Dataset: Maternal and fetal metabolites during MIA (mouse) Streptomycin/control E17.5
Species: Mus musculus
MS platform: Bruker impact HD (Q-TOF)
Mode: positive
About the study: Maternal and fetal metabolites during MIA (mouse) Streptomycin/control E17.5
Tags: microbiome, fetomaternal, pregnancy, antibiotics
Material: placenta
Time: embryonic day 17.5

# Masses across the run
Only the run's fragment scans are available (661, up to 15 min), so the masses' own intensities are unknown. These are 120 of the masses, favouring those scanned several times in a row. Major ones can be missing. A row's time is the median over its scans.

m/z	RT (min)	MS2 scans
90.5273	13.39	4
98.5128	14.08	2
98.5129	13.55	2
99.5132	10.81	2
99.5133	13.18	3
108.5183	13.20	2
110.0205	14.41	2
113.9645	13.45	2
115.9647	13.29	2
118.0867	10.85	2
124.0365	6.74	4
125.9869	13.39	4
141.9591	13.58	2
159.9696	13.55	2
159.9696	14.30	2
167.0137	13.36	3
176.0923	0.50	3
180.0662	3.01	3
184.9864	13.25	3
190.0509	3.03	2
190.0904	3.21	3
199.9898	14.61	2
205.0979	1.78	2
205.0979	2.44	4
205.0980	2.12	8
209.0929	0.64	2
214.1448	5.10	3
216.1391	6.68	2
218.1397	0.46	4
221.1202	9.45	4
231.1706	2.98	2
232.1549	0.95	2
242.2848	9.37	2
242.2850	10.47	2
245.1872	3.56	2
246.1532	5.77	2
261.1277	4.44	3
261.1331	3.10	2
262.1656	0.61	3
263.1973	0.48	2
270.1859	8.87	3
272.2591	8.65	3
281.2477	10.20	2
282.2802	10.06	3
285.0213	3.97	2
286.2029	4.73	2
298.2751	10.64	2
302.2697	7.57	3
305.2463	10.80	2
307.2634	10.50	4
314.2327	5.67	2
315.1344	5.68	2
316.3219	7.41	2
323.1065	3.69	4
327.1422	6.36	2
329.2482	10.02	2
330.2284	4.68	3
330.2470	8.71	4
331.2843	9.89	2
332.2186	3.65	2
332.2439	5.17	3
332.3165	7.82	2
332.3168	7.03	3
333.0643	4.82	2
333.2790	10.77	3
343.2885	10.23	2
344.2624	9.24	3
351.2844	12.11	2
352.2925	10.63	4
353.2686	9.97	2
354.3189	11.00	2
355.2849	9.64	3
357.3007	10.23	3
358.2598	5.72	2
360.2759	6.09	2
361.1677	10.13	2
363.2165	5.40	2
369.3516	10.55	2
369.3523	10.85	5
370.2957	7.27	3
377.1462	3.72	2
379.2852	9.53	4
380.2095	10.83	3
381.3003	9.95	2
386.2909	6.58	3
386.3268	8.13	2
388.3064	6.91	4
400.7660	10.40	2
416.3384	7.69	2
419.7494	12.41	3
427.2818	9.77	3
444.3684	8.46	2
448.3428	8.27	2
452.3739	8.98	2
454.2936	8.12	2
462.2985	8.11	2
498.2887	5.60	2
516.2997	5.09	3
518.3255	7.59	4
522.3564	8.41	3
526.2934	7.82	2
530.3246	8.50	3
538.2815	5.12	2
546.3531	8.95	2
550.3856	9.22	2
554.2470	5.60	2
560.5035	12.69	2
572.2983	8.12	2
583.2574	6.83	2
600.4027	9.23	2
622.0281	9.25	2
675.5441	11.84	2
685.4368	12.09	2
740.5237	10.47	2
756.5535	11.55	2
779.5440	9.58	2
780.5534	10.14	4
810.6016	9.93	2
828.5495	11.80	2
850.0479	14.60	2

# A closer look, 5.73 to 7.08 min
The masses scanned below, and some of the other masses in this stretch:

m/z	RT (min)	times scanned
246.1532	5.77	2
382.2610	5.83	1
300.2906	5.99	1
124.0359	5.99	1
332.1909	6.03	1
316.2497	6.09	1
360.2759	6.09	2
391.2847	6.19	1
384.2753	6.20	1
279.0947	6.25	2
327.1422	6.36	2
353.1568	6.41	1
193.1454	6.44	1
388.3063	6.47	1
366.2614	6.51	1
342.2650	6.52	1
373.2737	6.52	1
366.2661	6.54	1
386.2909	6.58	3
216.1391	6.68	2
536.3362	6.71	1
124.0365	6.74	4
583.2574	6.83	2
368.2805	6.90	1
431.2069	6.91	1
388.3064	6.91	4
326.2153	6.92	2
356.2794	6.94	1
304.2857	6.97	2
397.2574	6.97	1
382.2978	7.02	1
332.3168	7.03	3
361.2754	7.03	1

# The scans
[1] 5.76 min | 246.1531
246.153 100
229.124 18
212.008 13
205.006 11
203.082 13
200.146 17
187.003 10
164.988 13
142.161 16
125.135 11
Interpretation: Ion formula C12H24NO2S+; adduct and structure open. This scan alone may not settle the call.

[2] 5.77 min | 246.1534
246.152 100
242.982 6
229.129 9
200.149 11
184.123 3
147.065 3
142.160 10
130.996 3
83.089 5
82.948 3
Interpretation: Best ion formula, uncertain: C12H24NO2S+. This scan alone may not settle the call.

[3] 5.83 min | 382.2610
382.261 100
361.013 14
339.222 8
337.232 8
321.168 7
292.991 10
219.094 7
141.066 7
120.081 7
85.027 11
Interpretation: By mass alone: 141.066 C6H9N2O2+, 120.081 C8H10N+. Often a marker: 120.081 (phenylalanine immonium); isomers are possible.

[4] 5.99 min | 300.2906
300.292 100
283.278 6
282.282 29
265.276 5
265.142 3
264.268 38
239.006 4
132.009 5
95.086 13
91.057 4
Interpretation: Ion formula C18H38NO2+; adduct and structure open.
Peak formulas, by exact mass:
  300.292 C18H38NO2+ (precursor)
  264.268 C18H34N+ (loss of 2 H2O)
  95.086 C7H11+

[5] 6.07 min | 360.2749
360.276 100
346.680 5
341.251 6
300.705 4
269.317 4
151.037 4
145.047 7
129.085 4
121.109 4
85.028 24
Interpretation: Best ion formula, uncertain: C19H38NO5+.

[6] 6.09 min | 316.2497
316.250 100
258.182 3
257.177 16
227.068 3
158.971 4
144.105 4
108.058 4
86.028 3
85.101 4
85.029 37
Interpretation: Ion formula C17H34NO4+; adduct and structure open. Class: Fatty Acyls.
Peak formulas, by exact mass:
  316.250 C17H34NO4+ (precursor)
  257.177 C14H25O4+ (loss of C3H9N)
  85.101 C6H13+
  85.029 C4H5O2+

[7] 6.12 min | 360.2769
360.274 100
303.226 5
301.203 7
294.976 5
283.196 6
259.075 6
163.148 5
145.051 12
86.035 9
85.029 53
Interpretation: Best ion formula, uncertain: C19H38NO5+. This scan alone may not settle the call.
Peak formulas, by exact mass:
  360.274 C19H38NO5+ (precursor)
  301.203 C16H29O5+ (loss of C3H9N)
  163.148 C12H19+
  85.029 C4H5O2+

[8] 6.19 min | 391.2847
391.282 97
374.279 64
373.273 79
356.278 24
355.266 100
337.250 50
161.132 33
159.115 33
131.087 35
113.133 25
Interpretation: Losses from the precursor: H2O to 373.273. By mass alone: 161.132 C12H17+, 113.133 C8H17+.

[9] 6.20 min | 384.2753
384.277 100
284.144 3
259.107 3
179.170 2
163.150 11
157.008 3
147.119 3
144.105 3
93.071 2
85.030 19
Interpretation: Best ion formula, uncertain: C21H38NO5+.

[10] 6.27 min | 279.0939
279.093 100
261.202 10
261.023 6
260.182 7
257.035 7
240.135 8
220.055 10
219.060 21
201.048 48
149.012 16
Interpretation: Tentatively Triphenylphosphine oxide, O=P(c1ccccc1)(c1ccccc1)c1ccccc1 or a related isomer (C18H15OP, [M+H]+).

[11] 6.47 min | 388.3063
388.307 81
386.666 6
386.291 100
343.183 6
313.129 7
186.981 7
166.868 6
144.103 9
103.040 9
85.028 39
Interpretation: Best ion formula, uncertain: C21H42NO5+.

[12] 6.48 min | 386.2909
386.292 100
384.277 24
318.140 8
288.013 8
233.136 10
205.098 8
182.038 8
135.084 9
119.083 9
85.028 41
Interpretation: Best ion formula, uncertain: C21H40NO5+.

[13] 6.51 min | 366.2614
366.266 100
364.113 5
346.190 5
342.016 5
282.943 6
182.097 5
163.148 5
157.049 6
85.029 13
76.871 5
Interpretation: By mass alone: 163.148 C12H19+, 85.029 C4H5O2+.

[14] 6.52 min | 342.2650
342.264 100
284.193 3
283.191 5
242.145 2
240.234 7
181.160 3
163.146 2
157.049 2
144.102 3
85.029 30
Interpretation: CAR 12:1, C19H35NO4, [M+H]+; acylcarnitine by its class-specific fragments. The chain is known only by its carbons and double bonds.
Peak formulas, by exact mass:
  342.264 C19H36NO4+ (precursor)
  283.191 C16H27O4+ (loss of C3H9N)
  240.234 C15H30NO+
  181.160 C12H21O+
  157.049 C7H9O4+
  144.102 C7H14NO2+
  85.029 C4H5O2+

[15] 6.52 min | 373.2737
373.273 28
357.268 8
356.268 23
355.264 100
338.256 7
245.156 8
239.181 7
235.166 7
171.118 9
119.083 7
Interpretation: Ion formula C24H37O3+; adduct and structure open. Class: Steroids and steroid derivatives.
Peak formulas, by exact mass:
  373.273 C24H37O3+ (precursor)
  355.264 C24H35O2+ (loss of H2O)
  239.181 C18H23+
  171.118 C13H15+

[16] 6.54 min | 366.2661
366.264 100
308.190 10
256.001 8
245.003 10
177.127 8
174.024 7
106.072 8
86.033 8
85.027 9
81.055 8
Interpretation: Best ion formula, uncertain: C21H36NO4+. This scan alone may not settle the call.

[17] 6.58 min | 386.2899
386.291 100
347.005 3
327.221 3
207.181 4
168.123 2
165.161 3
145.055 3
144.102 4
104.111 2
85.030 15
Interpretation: Best ion formula, uncertain: C21H40NO5+. This scan alone may not settle the call.

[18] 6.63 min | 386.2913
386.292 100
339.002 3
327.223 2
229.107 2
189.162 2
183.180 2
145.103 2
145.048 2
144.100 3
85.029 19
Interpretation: Best ion formula, uncertain: C21H40NO5+. Class: Fatty Acyls.
Peak formulas, by exact mass:
  386.292 C21H40NO5+ (precursor)
  229.107 C11H17O5+
  85.029 C4H5O2+

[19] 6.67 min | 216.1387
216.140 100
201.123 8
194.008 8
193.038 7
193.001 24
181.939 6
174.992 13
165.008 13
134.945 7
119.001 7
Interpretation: Best ion formula, uncertain: C14H18NO+. This scan alone may not settle the call.

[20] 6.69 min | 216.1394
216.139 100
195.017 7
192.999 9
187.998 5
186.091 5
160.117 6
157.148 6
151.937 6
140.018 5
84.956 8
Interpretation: Best ion formula, uncertain: C14H18NO+. This scan alone may not settle the call.

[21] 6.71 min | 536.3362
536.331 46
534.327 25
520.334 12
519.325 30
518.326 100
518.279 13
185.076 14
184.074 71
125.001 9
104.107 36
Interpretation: Best ion formula, uncertain: C26H51NO8P+. Another ion of the same compound would help confirm this.
Peak formulas, by exact mass:
  518.326 C26H49NO7P+ (loss of H2O)
  184.074 C5H15NO4P+
  125.001 C2H6O4P+
  104.107 C5H14NO+

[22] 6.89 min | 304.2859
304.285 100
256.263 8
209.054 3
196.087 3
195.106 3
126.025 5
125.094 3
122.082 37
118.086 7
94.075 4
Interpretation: Best ion formula, uncertain: C17H38NO3+.
Peak formulas, by exact mass:
  304.285 C17H38NO3+ (precursor)
  256.263 C16H34NO+ (loss of CH4O2)
  122.082 C4H12NO3+
  118.086 C5H12NO2+

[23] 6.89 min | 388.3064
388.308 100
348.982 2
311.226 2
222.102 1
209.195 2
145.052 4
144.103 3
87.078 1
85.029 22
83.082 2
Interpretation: [M+H]+ of CAR 14:0;O, C21H41NO5 (rule-based lipid annotation).
Peak formulas, by exact mass:
  388.308 C21H42NO5+ (precursor)
  144.103 C7H14NO2+
  85.029 C4H5O2+

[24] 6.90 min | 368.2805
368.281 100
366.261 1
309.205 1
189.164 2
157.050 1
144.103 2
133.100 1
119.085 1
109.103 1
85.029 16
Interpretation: Fragments are those of a acylcarnitine. Mass fits CAR 14:2, C21H37NO4, as [M+H]+. The chain is known only by its carbons and double bonds.
Peak formulas, by exact mass:
  368.281 C21H38NO4+ (precursor)
  189.164 C14H21+
  157.050 C7H9O4+
  144.103 C7H14NO2+
  85.029 C4H5O2+

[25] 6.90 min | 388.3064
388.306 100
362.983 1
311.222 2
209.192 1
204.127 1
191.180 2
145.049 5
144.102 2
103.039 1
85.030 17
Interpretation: Level 3: CAR 14:0;O | C21H41NO5 | [M+H]+.
Peak formulas, by exact mass:
  388.306 C21H42NO5+ (precursor)
  311.222 C18H31O4+
  191.180 C14H23+
  145.049 C6H9O4+
  144.102 C7H14NO2+
  103.039 C4H7O3+
  85.030 C4H5O2+

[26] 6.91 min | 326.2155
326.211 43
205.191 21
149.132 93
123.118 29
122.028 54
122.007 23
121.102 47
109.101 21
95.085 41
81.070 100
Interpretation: Likely formula C18H31NO2S ([M+H]+, ion C18H32NO2S+). Class: Prenol lipids.
Peak formulas, by exact mass:
  149.132 C11H17+
  122.028 C3H8NO2S+
  122.007 C6H4NS+
  121.102 C9H13+
  109.101 C8H13+
  95.085 C7H11+
  81.070 C6H9+
Structure candidates for C18H31NO2S [M+H]+, most likely first:
  S-farnesylcysteine, CC(C)=CCCC(C)=CCCC(C)=CCSCC(N)C(=O)O, p=0.39
  CC(C)=CCCC(C)=CCCC(C)=CCNC(CS)C(=O)O, p=0.11
  CC(C)=CCCC(C)=CCCC(C)=CCSCCC(=O)NO, p=0.07
  none of these, p=0.43

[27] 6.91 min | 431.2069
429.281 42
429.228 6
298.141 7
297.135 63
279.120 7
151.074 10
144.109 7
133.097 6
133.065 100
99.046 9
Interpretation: Best ion formula, uncertain: C24H31O7+. This scan alone may not settle the call.
Peak formulas, by exact mass:
  297.135 C15H21O6+
  133.065 C9H9O+

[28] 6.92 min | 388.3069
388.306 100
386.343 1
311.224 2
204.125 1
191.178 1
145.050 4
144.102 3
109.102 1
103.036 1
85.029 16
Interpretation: Fragments are those of a acylcarnitine. Mass fits CAR 14:0;O, C21H41NO5, as [M+H]+.
Peak formulas, by exact mass:
  388.306 C21H42NO5+ (precursor)
  311.224 C18H31O4+
  145.050 C6H9O4+
  144.102 C7H14NO2+
  109.102 C8H13+
  85.029 C4H5O2+

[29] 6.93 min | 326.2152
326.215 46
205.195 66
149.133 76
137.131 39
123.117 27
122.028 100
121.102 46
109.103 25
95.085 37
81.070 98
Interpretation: Ion formula C18H32NO2S+; adduct and structure open. This scan alone may not settle the call.
Peak formulas, by exact mass:
  326.215 C18H32NO2S+ (precursor)
  205.195 C15H25+
  149.133 C11H17+
  123.117 C9H15+
  121.102 C9H13+
  95.085 C7H11+
  81.070 C6H9+

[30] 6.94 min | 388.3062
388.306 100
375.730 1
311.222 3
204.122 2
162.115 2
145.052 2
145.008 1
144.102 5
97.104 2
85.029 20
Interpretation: Level 3: CAR 14:0;O | C21H41NO5 | [M+H]+. Only the carbons, unsaturation and extra oxygens of the chain are known.
Peak formulas, by exact mass:
  388.306 C21H42NO5+ (precursor)
  311.222 C18H31O4+
  144.102 C7H14NO2+
  85.029 C4H5O2+

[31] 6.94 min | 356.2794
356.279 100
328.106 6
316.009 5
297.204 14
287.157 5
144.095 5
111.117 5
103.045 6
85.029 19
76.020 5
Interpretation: Best ion formula, uncertain: C20H38NO4+.

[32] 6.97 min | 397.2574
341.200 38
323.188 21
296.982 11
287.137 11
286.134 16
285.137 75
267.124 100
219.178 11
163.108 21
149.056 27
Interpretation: Best ion formula, uncertain: C22H37O6+. This scan alone may not settle the call. Some main peaks are unassigned, so the spectrum may be mixed.

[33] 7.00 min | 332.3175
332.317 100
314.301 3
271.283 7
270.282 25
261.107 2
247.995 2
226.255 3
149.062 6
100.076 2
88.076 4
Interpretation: Ion formula C19H42NO3+; adduct and structure open. This scan alone may not settle the call.

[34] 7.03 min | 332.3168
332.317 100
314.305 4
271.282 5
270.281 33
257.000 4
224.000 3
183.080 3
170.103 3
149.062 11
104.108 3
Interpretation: Best ion formula, uncertain: C19H42NO3+.
Peak formulas, by exact mass:
  332.317 C19H42NO3+ (precursor)
  314.305 C19H40NO2+ (loss of H2O)
  270.281 C17H36NO+ (loss of C2H6O2)
  104.108 C5H14NO+

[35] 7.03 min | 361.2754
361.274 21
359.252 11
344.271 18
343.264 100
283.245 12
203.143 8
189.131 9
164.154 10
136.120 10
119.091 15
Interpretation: Ion formula C23H37O3+; adduct and structure open.
Peak formulas, by exact mass:
  361.274 C23H37O3+ (precursor)
  344.271 C23H36O2+•
  343.264 C23H35O2+ (loss of H2O)
  203.143 C14H19O+

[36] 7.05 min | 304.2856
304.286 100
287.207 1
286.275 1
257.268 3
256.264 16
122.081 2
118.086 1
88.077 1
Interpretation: Tentatively N,N-bis(2-hydroxyethyl)tridecan-1-amine oxide, CCCCCCCCCCCCC[N+]([O-])(CCO)CCO or a related isomer (C17H37NO3, [M+H]+). Class: Organonitrogen compounds.
Peak formulas, by exact mass:
  304.286 C17H38NO3+ (precursor)
  286.275 C17H36NO2+ (loss of H2O)
  256.264 C16H34NO+ (loss of CH4O2)
  122.081 C4H12NO3+
  118.086 C5H12NO2+
  88.077 C4H10NO+
Structure candidates for C17H37NO3 [M+H]+, most likely first:
  N,N-bis(2-hydroxyethyl)tridecan-1-amine oxide, CCCCCCCCCCCCC[N+]([O-])(CCO)CCO, p=0.40
  none of these, p=0.60

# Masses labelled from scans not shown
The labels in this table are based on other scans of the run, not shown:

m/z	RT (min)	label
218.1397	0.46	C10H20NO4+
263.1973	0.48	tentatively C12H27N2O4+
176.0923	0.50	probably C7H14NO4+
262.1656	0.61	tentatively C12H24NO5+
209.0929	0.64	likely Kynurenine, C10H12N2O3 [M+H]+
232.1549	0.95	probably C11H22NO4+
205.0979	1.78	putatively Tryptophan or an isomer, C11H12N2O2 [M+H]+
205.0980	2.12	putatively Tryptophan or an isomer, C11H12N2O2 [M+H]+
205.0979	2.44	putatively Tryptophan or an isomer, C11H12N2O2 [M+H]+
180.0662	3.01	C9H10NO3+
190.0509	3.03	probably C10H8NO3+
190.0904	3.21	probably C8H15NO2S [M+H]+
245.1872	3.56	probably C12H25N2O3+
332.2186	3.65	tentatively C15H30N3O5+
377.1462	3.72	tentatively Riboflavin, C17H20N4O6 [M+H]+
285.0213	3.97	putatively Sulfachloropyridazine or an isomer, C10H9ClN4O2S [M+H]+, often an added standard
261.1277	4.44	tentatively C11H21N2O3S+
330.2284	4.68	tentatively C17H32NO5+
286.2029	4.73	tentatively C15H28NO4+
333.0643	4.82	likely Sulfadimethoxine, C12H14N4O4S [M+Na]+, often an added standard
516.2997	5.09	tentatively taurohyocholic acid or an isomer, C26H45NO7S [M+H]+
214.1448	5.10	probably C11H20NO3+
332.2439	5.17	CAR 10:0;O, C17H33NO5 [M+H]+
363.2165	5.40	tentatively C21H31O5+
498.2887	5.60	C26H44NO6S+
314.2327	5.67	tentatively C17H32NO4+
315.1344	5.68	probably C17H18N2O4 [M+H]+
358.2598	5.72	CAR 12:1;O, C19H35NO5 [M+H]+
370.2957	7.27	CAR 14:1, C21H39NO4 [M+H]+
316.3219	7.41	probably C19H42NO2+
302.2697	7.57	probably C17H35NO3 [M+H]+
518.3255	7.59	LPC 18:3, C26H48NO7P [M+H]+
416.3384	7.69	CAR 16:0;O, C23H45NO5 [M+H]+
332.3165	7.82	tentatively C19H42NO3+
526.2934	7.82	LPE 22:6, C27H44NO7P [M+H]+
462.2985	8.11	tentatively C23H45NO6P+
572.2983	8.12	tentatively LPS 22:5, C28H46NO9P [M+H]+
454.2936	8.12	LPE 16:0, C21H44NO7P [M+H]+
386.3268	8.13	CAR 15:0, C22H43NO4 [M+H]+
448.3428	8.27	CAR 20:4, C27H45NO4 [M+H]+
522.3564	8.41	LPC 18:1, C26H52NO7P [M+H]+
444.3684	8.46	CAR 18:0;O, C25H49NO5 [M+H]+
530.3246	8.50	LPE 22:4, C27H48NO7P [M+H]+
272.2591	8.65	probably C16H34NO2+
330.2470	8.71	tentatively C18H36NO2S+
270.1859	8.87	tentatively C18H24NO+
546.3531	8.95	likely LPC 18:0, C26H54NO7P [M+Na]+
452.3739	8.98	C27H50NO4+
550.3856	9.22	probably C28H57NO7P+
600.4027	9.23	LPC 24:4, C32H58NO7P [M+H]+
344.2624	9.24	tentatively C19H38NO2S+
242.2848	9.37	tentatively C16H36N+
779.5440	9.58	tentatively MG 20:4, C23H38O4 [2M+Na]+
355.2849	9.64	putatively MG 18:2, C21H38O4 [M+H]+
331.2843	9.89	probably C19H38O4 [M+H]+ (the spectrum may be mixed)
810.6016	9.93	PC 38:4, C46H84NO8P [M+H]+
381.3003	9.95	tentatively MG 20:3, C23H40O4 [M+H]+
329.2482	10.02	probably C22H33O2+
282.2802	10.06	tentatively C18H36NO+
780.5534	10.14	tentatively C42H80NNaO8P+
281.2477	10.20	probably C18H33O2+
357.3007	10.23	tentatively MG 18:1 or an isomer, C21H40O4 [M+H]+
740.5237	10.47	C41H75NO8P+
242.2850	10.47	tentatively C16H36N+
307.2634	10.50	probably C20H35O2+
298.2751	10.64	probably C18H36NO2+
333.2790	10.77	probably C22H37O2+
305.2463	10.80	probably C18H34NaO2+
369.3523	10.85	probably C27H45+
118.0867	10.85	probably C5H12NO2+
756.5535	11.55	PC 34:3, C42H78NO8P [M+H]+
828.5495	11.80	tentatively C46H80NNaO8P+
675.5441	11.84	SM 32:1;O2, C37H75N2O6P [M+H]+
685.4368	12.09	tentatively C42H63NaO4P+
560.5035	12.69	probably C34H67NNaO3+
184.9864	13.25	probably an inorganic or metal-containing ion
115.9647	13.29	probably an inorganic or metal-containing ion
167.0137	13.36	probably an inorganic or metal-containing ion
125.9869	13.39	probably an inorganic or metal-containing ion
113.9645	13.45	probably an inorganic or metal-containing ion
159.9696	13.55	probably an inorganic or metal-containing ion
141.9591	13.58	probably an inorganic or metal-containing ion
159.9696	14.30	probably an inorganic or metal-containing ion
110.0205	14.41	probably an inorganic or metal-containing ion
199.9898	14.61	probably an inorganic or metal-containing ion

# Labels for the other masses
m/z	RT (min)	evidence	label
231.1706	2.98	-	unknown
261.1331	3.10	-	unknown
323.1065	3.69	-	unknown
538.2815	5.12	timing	probably [M+Na]+ of the molecule that gives 516.2997 (tentatively taurohyocholic acid or an isomer)
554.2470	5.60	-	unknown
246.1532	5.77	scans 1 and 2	probably C12H24NO2S+
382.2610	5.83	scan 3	unknown
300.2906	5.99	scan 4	C18H38NO2+
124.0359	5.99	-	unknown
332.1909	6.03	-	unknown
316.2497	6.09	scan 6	C17H34NO4+
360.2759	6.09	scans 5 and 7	tentatively C19H38NO5+
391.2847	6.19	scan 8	unknown
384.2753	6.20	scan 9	tentatively C21H38NO5+
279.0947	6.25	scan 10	tentatively Triphenylphosphine oxide or an isomer, C18H15OP [M+H]+, usually a lab contaminant
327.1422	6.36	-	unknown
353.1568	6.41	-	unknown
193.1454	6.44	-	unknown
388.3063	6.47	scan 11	tentatively C21H42NO5+
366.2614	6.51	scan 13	unknown
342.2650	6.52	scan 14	CAR 12:1, C19H35NO4 [M+H]+
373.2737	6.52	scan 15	C24H37O3+
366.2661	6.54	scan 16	tentatively C21H36NO4+
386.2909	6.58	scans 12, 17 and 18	tentatively C21H40NO5+
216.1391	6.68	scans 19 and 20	tentatively C14H18NO+
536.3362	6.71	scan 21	tentatively C26H51NO8P+
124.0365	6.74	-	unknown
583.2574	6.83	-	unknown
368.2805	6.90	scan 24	CAR 14:2, C21H37NO4 [M+H]+
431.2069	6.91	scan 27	tentatively C24H31O7+
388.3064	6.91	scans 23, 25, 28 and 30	CAR 14:0;O, C21H41NO5 [M+H]+
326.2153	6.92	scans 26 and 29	probably C18H31NO2S [M+H]+
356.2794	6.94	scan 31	tentatively C20H38NO4+
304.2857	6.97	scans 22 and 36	tentatively N,N-bis(2-hydroxyethyl)tridecan-1-amine oxide or an isomer, C17H37NO3 [M+H]+, usually a lab contaminant
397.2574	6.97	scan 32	tentatively C22H37O6+ (the spectrum may be mixed)
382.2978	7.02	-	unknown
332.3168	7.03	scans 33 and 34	probably C19H42NO3+
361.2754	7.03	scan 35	C23H37O3+
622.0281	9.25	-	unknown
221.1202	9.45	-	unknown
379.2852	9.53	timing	probably [M+H]+ of the molecule that gives 779.5440 (tentatively MG 20:4)
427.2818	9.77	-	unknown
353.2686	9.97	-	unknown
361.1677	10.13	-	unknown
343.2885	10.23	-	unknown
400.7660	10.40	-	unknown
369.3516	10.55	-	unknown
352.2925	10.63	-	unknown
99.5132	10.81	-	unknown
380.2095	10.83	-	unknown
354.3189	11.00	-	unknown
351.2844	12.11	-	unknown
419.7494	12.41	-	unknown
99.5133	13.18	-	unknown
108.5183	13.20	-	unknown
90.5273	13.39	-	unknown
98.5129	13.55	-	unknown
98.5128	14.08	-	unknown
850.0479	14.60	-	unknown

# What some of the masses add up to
- At 5.09 min, 2 masses probably come from one molecule, tentatively taurohyocholic acid or an isomer (C26H45NO7S): 516.2997 [M+H]+ and 538.2815 [M+Na]+.
- At 9.58 min, 2 masses probably come from one molecule, tentatively MG 20:4 (C23H38O4): 779.5440 [2M+Na]+ and 379.2852 [M+H]+.